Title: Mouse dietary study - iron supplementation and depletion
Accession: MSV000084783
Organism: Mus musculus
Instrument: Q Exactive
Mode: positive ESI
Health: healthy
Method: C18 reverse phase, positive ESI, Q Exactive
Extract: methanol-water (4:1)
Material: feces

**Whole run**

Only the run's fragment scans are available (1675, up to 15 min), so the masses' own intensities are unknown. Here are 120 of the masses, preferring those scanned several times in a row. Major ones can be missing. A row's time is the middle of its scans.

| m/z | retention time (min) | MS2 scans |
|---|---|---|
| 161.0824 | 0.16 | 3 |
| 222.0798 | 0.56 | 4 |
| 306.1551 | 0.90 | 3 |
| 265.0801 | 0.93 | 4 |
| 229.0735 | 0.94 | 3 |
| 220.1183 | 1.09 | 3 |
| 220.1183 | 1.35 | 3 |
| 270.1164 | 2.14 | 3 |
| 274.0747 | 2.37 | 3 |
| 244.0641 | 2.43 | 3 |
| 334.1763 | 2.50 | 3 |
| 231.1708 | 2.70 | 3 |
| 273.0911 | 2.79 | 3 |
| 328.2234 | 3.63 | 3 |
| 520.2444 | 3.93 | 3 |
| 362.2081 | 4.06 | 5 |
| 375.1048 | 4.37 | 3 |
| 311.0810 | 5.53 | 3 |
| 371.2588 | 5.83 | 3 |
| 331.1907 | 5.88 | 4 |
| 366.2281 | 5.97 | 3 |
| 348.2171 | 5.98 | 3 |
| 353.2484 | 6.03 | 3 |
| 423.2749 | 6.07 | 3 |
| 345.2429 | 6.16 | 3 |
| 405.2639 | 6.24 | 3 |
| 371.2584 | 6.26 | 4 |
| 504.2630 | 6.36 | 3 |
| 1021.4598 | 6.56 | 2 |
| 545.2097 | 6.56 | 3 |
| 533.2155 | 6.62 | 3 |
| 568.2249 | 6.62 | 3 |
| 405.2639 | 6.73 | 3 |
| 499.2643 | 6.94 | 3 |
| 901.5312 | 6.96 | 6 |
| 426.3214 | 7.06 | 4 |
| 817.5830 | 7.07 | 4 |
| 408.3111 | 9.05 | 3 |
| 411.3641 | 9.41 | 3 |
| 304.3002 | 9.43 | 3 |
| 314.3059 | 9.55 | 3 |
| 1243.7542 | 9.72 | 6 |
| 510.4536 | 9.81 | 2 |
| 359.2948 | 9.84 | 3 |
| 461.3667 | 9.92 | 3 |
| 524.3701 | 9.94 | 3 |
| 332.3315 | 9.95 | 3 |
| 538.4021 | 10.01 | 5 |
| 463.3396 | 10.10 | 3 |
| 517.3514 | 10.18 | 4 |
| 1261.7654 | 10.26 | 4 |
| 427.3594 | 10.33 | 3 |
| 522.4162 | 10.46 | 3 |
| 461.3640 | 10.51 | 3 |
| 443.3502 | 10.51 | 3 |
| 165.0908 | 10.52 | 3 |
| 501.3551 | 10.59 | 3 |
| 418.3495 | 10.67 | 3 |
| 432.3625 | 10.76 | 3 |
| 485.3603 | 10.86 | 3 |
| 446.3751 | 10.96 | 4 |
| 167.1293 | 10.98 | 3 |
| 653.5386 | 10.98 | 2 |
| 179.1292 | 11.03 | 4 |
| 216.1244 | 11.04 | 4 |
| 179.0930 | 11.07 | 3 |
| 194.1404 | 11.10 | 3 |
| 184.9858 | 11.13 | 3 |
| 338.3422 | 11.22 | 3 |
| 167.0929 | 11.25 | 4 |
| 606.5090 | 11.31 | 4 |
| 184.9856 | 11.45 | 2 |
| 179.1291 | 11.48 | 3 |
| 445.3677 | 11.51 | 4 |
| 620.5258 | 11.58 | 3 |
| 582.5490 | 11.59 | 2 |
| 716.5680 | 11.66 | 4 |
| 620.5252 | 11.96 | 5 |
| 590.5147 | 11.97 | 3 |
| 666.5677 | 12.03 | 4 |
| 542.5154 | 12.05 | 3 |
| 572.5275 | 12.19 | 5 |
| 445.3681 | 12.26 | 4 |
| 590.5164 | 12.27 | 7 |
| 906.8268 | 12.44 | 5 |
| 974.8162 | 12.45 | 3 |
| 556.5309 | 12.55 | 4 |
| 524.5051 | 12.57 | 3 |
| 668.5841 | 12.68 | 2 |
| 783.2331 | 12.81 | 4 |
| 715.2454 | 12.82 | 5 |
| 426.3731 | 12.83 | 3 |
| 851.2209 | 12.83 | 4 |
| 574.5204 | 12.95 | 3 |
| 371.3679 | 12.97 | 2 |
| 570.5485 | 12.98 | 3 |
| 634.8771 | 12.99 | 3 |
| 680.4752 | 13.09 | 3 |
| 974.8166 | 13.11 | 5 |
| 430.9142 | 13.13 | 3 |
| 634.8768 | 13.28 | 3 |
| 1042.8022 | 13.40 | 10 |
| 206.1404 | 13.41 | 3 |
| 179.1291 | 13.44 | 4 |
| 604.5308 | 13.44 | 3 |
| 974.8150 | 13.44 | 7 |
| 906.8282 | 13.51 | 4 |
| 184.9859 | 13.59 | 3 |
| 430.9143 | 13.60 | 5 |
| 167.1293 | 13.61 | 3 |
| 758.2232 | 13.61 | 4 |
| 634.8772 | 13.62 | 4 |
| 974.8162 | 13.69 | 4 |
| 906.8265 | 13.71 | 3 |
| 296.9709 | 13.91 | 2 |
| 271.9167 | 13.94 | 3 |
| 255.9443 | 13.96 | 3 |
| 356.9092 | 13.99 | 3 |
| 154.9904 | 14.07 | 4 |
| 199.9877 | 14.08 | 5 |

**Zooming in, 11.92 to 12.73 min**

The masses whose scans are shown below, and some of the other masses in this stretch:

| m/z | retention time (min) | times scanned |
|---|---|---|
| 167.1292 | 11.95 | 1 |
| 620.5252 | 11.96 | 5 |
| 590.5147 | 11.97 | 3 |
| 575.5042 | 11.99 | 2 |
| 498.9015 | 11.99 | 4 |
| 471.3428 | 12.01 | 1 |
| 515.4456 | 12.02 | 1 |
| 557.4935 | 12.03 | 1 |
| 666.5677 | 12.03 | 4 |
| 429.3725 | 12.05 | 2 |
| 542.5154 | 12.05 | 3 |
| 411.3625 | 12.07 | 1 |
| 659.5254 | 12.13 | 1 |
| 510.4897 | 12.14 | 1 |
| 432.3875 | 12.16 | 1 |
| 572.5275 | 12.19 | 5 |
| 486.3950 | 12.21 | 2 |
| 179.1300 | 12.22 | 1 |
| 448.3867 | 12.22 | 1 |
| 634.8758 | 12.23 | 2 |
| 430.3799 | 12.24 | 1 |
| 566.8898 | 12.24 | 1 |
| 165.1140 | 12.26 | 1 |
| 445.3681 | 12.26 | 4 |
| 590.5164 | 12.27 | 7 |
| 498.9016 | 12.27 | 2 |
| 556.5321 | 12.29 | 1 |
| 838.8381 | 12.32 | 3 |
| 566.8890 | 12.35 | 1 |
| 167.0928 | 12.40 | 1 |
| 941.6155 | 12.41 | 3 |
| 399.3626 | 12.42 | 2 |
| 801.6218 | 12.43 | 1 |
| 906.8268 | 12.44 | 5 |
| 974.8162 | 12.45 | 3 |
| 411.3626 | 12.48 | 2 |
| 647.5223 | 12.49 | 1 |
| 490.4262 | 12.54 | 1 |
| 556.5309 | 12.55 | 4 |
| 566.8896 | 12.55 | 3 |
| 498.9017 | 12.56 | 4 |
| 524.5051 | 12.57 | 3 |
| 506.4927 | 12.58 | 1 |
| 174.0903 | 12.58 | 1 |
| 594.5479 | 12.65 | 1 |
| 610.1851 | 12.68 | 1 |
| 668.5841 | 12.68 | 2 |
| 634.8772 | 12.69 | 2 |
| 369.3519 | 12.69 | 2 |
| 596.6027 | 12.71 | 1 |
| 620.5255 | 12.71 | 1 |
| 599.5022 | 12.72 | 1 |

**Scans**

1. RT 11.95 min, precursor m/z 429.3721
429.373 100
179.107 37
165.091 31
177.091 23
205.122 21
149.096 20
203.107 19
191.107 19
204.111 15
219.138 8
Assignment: Best ion formula, uncertain: C29H49O2+. (p = 0.83).
Assigned peaks:
m/z 149.096 C10H13O+
m/z 165.091 C10H13O2+
m/z 177.091 C11H13O2+
m/z 179.107 C11H15O2+
m/z 191.107 C12H15O2+
m/z 203.107 C13H15O2+
m/z 205.122 C13H17O2+
m/z 219.138 C14H19O2+
m/z 429.373 C29H49O2+ precursor

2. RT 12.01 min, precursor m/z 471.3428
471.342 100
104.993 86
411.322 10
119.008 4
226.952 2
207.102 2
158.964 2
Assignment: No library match. Candidate ion formulas, none certain: C25H47N2O6+, score 0.44. Mass differences fit C2H4O2 to 411.322.

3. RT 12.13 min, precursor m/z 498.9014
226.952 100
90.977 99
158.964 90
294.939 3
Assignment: Reads as salt cluster ion. (p = 0.96)

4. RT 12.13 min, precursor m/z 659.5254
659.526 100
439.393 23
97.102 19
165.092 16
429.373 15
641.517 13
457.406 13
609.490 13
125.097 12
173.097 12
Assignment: Best formula C41H70O6 as [M+H]+; not identified further.
Assigned peaks:
m/z 97.102 C7H13+
m/z 125.097 C8H13O+
m/z 165.092 C10H13O2+
m/z 173.097 C12H13O+
m/z 429.373 C29H49O2+
m/z 439.393 C31H51O+
m/z 457.406 C31H53O2+
m/z 609.490 C40H65O4+
m/z 641.517 C41H69O5+ (H2O lost)
m/z 659.526 C41H71O6+ precursor

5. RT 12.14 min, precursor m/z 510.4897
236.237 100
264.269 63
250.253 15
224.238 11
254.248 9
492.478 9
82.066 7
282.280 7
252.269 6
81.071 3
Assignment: [M+H]+ of Cer 32:1;O2, C32H63NO3 (rule-based lipid annotation).
Assigned peaks:
m/z 82.066 C5H8N+
m/z 224.238 C15H30N+
m/z 236.237 C16H30N+
m/z 250.253 C17H32N+
m/z 252.269 C17H34N+
m/z 254.248 C16H32NO+
m/z 264.269 C18H34N+
m/z 282.280 C18H36NO+
m/z 492.478 C32H62NO2+ (H2O lost)

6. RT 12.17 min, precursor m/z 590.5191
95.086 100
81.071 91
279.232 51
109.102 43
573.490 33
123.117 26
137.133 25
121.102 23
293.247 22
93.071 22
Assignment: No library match. Candidate ion formulas, none certain: C34H72NO4S+, score 0.19. Low-mass fragments fit 137.133 C10H17+, 123.117 C9H15+, 121.102 C9H13+, 109.102 C8H13+, 95.086 C7H11+, 93.071 C7H9+, 81.071 C6H9+.

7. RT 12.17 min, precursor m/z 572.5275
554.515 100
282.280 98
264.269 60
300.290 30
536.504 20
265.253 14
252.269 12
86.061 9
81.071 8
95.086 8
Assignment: A weak lead: Cer 34:0;O4, C34H69NO5, [M+H]+. (p = 0.57).
Assigned peaks:
m/z 81.071 C6H9+
m/z 86.061 C4H8NO+
m/z 95.086 C7H11+
m/z 252.269 C17H34N+
m/z 264.269 C18H34N+
m/z 265.253 C18H33O+
m/z 282.280 C18H36NO+
m/z 300.290 C18H38NO2+
m/z 536.504 C34H66NO3+ (2 H2O lost)
m/z 554.515 C34H68NO4+ (H2O lost)

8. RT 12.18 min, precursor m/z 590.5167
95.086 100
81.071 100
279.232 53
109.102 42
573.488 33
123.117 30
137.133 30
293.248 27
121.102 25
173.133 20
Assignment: C37H68NO4+; most likely C37H64O4 as [M+NH4]+. No structure assigned. (p = 0.81). Likely class: Fatty Acyls.
Ranked candidates for C37H64O4 [M+NH4]+:
6% octadeca-9,12-dienoyloxymethyl octadeca-9,12-dienoate, CCCCCC=CCC=CCCCCCCCC(=O)OCOC(=O)CCCCCCCC=CCC=CCCCCC
4% CCCCCC=CCC=CCCCCCCCC(=O)OC(C=CCC=CCCCCCC)CCCCCCC(=O)O
90% none of these
Assigned peaks:
m/z 81.071 C6H9+
m/z 95.086 C7H11+
m/z 109.102 C8H13+
m/z 121.102 C9H13+
m/z 123.117 C9H15+
m/z 137.133 C10H17+
m/z 173.133 C13H17+
m/z 279.232 C18H31O2+
m/z 293.248 C19H33O2+
m/z 573.488 C37H65O4+ (NH3 lost)

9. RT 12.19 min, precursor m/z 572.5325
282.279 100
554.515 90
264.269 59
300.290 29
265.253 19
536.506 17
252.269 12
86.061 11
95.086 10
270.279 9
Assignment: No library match. No confident formula. Low-mass fragments fit 95.086 C7H11+, 86.061 C4H8NO+.

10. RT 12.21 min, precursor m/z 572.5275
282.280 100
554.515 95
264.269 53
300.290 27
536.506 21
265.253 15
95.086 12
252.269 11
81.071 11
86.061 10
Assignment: A weak lead: Cer 34:0;O4, C34H69NO5, [M+H]+. (p = 0.57).
Assigned peaks:
m/z 81.071 C6H9+
m/z 86.061 C4H8NO+
m/z 95.086 C7H11+
m/z 252.269 C17H34N+
m/z 264.269 C18H34N+
m/z 265.253 C18H33O+
m/z 282.280 C18H36NO+
m/z 300.290 C18H38NO2+
m/z 536.506 C34H66NO3+ (2 H2O lost)
m/z 554.515 C34H68NO4+ (H2O lost)

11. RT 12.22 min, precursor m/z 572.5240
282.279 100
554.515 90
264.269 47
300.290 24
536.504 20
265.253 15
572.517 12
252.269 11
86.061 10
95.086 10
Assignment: A weak lead: Cer 34:0;O4, C34H69NO5, [M+H]+. (p = 0.57).
Assigned peaks:
m/z 86.061 C4H8NO+
m/z 95.086 C7H11+
m/z 252.269 C17H34N+
m/z 264.269 C18H34N+
m/z 265.253 C18H33O+
m/z 282.279 C18H36NO+
m/z 300.290 C18H38NO2+
m/z 536.504 C34H66NO3+ (2 H2O lost)
m/z 554.515 C34H68NO4+ (H2O lost)

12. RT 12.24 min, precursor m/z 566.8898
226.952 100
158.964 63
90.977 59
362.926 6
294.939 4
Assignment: Reads as salt cluster ion. (p = 0.80)

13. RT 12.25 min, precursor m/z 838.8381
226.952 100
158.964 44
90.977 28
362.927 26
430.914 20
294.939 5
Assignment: Reads as salt cluster ion. A better scan would help confirm this. (p = 0.88)

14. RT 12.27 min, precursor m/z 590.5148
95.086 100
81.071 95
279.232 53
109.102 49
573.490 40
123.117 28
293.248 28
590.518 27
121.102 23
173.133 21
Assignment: C37H68NO4+; most likely C37H64O4 as [M+NH4]+. No structure assigned. (p = 0.81). Likely class: Fatty Acyls.
Ranked candidates for C37H64O4 [M+NH4]+:
6% octadeca-9,12-dienoyloxymethyl octadeca-9,12-dienoate, CCCCCC=CCC=CCCCCCCCC(=O)OCOC(=O)CCCCCCCC=CCC=CCCCCC
4% CCCCCC=CCC=CCCCCCCCC(=O)OC(C=CCC=CCCCCCC)CCCCCCC(=O)O
90% none of these
Assigned peaks:
m/z 81.071 C6H9+
m/z 95.086 C7H11+
m/z 109.102 C8H13+
m/z 121.102 C9H13+
m/z 123.117 C9H15+
m/z 173.133 C13H17+
m/z 279.232 C18H31O2+
m/z 293.248 C19H33O2+
m/z 573.490 C37H65O4+ (NH3 lost)
m/z 590.518 C37H68NO4+ precursor

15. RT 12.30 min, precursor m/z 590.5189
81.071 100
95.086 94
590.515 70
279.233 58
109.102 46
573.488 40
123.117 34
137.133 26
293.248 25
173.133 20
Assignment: C37H68NO4+; most likely C37H64O4 as [M+NH4]+. No structure assigned. (p = 0.80).
Ranked candidates for C37H64O4 [M+NH4]+:
6% octadeca-9,12-dienoyloxymethyl octadeca-9,12-dienoate, CCCCCC=CCC=CCCCCCCCC(=O)OCOC(=O)CCCCCCCC=CCC=CCCCCC
4% CCCCCC=CCC=CCCCCCCCC(=O)OC(C=CCC=CCCCCCC)CCCCCCC(=O)O
90% none of these
Assigned peaks:
m/z 81.071 C6H9+
m/z 95.086 C7H11+
m/z 109.102 C8H13+
m/z 123.117 C9H15+
m/z 137.133 C10H17+
m/z 173.133 C13H17+
m/z 279.233 C18H31O2+
m/z 293.248 C19H33O2+
m/z 573.488 C37H65O4+ (NH3 lost)
m/z 590.515 C37H68NO4+ precursor

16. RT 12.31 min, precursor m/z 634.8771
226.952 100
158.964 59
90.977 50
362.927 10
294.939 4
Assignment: Reads as salt cluster ion. (p = 0.80)

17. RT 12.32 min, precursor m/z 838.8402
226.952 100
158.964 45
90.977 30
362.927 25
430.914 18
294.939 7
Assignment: Reads as salt cluster ion. A better scan would help confirm this. (p = 0.88)

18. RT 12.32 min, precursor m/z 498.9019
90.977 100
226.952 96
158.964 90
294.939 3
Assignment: Reads as salt cluster ion. (p = 0.96)

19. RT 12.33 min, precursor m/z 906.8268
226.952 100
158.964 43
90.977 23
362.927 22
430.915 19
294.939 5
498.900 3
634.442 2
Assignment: Reads as salt cluster ion. A better scan would help confirm this. (p = 0.88)

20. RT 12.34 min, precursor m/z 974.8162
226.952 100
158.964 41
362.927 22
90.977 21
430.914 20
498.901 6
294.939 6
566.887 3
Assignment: Reads as salt cluster ion. (p = 0.88)

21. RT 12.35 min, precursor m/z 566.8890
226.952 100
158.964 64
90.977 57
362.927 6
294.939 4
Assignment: Reads as salt cluster ion. (p = 0.80)

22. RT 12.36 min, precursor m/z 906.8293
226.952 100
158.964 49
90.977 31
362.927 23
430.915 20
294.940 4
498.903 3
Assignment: Reads as salt cluster ion. A better scan would help confirm this. (p = 0.88)

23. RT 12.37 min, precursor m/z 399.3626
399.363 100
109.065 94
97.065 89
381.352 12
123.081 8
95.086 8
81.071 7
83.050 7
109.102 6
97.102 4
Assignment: Composition C28H47O+; not identified further. (p = 1.00). Likely class: Steroids and steroid derivatives.
Assigned peaks:
m/z 81.071 C6H9+
m/z 83.050 C5H7O+
m/z 95.086 C7H11+
m/z 97.065 C6H9O+
m/z 97.102 C7H13+
m/z 109.065 C7H9O+
m/z 109.102 C8H13+
m/z 123.081 C8H11O+
m/z 381.352 C28H45+ (H2O lost)
m/z 399.363 C28H47O+ precursor

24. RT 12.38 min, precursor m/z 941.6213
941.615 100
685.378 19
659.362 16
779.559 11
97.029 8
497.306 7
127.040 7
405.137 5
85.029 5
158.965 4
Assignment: Best ion formula, uncertain: C49H90NaO15+. (p = 0.59).
Assigned peaks:
m/z 85.029 C4H5O2+
m/z 97.029 C5H5O2+
m/z 127.040 C6H7O3+
m/z 405.137 C15H26NaO11+
m/z 659.362 C31H56NaO13+
m/z 685.378 C33H58NaO13+
m/z 941.615 C49H90NaO15+ precursor

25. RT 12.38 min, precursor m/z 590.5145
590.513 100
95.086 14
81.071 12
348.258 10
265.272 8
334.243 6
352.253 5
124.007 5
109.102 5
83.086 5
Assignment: Best ion formula, uncertain: C37H68NO4+. A better scan would help confirm this. (p = 0.75).
Assigned peaks:
m/z 81.071 C6H9+
m/z 83.086 C6H11+
m/z 95.086 C7H11+
m/z 109.102 C8H13+
m/z 590.513 C37H68NO4+ precursor

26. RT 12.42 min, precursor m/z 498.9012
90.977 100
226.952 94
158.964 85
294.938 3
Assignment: Reads as salt cluster ion. (p = 0.96)

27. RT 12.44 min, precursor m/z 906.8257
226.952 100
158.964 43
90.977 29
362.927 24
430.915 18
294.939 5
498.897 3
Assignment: Reads as salt cluster ion. A better scan would help confirm this. (p = 0.88)

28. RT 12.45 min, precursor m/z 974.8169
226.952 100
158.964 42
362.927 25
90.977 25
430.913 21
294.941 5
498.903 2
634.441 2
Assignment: Reads as salt cluster ion. (p = 0.88)

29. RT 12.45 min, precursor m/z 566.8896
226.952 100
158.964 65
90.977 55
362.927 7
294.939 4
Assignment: Reads as salt cluster ion. (p = 0.80)

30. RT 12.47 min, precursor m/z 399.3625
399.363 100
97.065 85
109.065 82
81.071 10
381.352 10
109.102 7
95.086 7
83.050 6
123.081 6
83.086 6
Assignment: [M+H]+ of C28H46O; best candidate, uncertain: campest-4-en-3-one, CC(C)C(C)CCC(C)C1CCC2C3CCC4=CC(=O)CCC4(C)C3CCC12C. (p = 0.68). Likely class: Steroids and steroid derivatives.
Ranked candidates for C28H46O [M+H]+:
68% campest-4-en-3-one, CC(C)C(C)CCC(C)C1CCC2C3CCC4=CC(=O)CCC4(C)C3CCC12C
3% CCC(C)CCCC(C)C1CCC2C3CCC4=CC(=O)CCC4(C)C3CCC12C
29% none of these
Assigned peaks:
m/z 81.071 C6H9+
m/z 83.050 C5H7O+
m/z 83.086 C6H11+
m/z 95.086 C7H11+
m/z 97.065 C6H9O+
m/z 109.065 C7H9O+
m/z 109.102 C8H13+
m/z 123.081 C8H11O+
m/z 381.352 C28H45+ (H2O lost)
m/z 399.363 C28H47O+ precursor

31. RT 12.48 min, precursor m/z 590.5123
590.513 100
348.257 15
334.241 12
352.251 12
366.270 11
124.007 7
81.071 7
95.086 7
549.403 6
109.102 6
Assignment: Best ion formula, uncertain: C37H68NO4+. A better scan would help confirm this.

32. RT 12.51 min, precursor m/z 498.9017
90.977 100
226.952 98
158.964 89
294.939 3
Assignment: Reads as salt cluster ion. (p = 0.96)

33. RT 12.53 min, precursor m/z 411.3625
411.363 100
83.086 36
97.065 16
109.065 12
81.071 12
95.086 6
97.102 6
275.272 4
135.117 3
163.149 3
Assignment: C29H47O+; most likely C29H46O as [M+H]+. No structure assigned. (p = 0.75). Likely class: Steroids and steroid derivatives. A better scan would help confirm this.
Ranked candidates for C29H46O [M+H]+:
36% Stigmasta-4,6-dien-3-one, CCC(CCC(C)C1CCC2C3C=CC4=CC(=O)CCC4(C)C3CCC12C)C(C)C
6% Stigmasta-3,5-dien-7-one, CCC(CCC(C)C1CCC2C3C(=O)C=C4C=CCCC4(C)C3CCC12C)C(C)C
3% CCC(CCC(C)C1CCC2C3CC(=O)C4=CC=CCC4(C)C3CCC12C)C(C)C
55% none of these
Assigned peaks:
m/z 81.071 C6H9+
m/z 83.086 C6H11+
m/z 95.086 C7H11+
m/z 97.065 C6H9O+
m/z 97.102 C7H13+
m/z 109.065 C7H9O+
m/z 135.117 C10H15+
m/z 163.149 C12H19+
m/z 411.363 C29H47O+ precursor

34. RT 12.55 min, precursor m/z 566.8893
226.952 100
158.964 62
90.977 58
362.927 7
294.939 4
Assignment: Reads as salt cluster ion. (p = 0.80)

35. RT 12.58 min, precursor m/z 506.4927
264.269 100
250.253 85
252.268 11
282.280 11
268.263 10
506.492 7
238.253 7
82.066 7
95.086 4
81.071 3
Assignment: Lipid: Cer 33:1;O2 (C33H65NO3, [M+H-H2O]+).
Assigned peaks:
m/z 82.066 C5H8N+
m/z 95.086 C7H11+
m/z 238.253 C16H32N+
m/z 250.253 C17H32N+
m/z 252.268 C17H34N+
m/z 264.269 C18H34N+
m/z 268.263 C17H34NO+
m/z 282.280 C18H36NO+
m/z 506.492 C33H64NO2+ precursor

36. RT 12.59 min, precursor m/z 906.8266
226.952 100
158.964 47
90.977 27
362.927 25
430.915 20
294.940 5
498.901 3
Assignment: Reads as salt cluster ion. A better scan would help confirm this. (p = 0.88)

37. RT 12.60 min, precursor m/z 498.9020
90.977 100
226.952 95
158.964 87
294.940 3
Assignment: Reads as salt cluster ion. (p = 0.96)

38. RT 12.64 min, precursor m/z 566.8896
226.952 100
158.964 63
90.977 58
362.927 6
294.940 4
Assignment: Reads as salt cluster ion. (p = 0.80)

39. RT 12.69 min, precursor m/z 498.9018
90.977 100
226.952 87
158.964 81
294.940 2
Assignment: Reads as salt cluster ion. (p = 0.96)

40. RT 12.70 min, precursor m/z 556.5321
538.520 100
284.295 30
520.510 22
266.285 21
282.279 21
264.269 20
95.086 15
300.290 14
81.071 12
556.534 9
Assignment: Probably Cer 34:0;O3, C34H69NO4, as [M+H]+. (p = 0.89).
Assigned peaks:
m/z 81.071 C6H9+
m/z 95.086 C7H11+
m/z 264.269 C18H34N+
m/z 266.285 C18H36N+
m/z 282.279 C18H36NO+
m/z 284.295 C18H38NO+
m/z 300.290 C18H38NO2+
m/z 520.510 C34H66NO2+ (2 H2O lost)
m/z 538.520 C34H68NO3+ (H2O lost)
m/z 556.534 C34H70NO4+ precursor

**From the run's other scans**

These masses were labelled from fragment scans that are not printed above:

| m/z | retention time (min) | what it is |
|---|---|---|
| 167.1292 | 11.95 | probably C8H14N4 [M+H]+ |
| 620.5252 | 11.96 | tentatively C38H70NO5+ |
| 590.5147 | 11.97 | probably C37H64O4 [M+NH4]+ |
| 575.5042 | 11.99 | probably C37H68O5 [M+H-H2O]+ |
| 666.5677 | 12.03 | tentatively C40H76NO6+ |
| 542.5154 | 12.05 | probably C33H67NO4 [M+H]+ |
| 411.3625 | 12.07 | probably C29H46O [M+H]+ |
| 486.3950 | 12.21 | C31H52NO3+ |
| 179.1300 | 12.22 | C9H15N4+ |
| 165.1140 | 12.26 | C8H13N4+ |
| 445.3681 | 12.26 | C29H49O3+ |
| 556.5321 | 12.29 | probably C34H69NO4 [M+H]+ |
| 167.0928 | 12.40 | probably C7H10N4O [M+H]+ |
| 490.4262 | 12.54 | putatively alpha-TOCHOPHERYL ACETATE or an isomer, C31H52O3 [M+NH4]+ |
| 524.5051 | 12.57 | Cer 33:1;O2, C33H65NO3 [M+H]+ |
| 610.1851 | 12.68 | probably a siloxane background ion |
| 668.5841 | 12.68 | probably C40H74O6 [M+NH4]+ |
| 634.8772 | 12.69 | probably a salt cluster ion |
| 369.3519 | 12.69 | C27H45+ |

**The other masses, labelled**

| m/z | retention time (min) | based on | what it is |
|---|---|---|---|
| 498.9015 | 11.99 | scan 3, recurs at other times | probably a salt cluster ion (perhaps background, or a peak's tail) |
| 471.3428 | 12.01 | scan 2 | not assigned |
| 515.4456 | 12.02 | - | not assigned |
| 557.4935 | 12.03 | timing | probably [M+H-2H2O]+ of the molecule that gives 575.5042 (C37H68O5) |
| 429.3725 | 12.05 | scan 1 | tentatively C29H49O2+ |
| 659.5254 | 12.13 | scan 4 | probably C41H70O6 [M+H]+ |
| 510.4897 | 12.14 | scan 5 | Cer 32:1;O2, C32H63NO3 [M+H]+ |
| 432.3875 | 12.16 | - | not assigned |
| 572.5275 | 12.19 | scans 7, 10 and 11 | tentatively Cer 34:0;O4, C34H69NO5 [M+H]+ |
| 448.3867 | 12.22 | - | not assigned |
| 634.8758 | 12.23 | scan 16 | probably a salt cluster ion |
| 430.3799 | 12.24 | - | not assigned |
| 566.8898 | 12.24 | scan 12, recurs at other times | probably a salt cluster ion (perhaps background, or a peak's tail) |
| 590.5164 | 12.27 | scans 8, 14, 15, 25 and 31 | probably C37H64O4 [M+NH4]+ |
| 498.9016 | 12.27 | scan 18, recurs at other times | probably a salt cluster ion (perhaps background, or a peak's tail) |
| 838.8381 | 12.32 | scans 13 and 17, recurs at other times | probably a salt cluster ion (perhaps background, or a peak's tail) |
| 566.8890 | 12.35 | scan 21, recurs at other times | probably a salt cluster ion (perhaps background, or a peak's tail) |
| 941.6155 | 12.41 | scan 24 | tentatively C49H90NaO15+ |
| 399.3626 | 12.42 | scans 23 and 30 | tentatively campest-4-en-3-one, C28H46O [M+H]+ |
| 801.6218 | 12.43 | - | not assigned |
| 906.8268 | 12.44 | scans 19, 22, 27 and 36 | probably a salt cluster ion |
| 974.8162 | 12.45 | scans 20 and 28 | probably a salt cluster ion |
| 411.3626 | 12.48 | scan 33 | probably C29H46O [M+H]+ |
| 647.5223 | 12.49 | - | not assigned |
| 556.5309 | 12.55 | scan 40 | likely Cer 34:0;O3, C34H69NO4 [M+H]+ |
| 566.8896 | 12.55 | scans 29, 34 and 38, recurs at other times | probably a salt cluster ion (perhaps background, or a peak's tail) |
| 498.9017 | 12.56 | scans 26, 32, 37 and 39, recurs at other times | probably a salt cluster ion (perhaps background, or a peak's tail) |
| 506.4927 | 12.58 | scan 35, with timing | probably [M+H-H2O]+ of the molecule that gives 524.5051 (Cer 33:1;O2) |
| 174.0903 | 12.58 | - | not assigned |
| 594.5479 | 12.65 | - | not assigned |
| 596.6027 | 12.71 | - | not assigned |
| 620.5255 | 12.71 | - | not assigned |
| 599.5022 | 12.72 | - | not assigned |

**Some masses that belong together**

- At 11.99 min, 2 masses probably come from one molecule, C37H68O5: 575.5042 [M+H-H2O]+ and 557.4935 [M+H-2H2O]+.
- At 12.57 min, 2 masses probably come from one molecule, Cer 33:1;O2 (C33H65NO3): 524.5051 [M+H]+ and 506.4927 [M+H-H2O]+.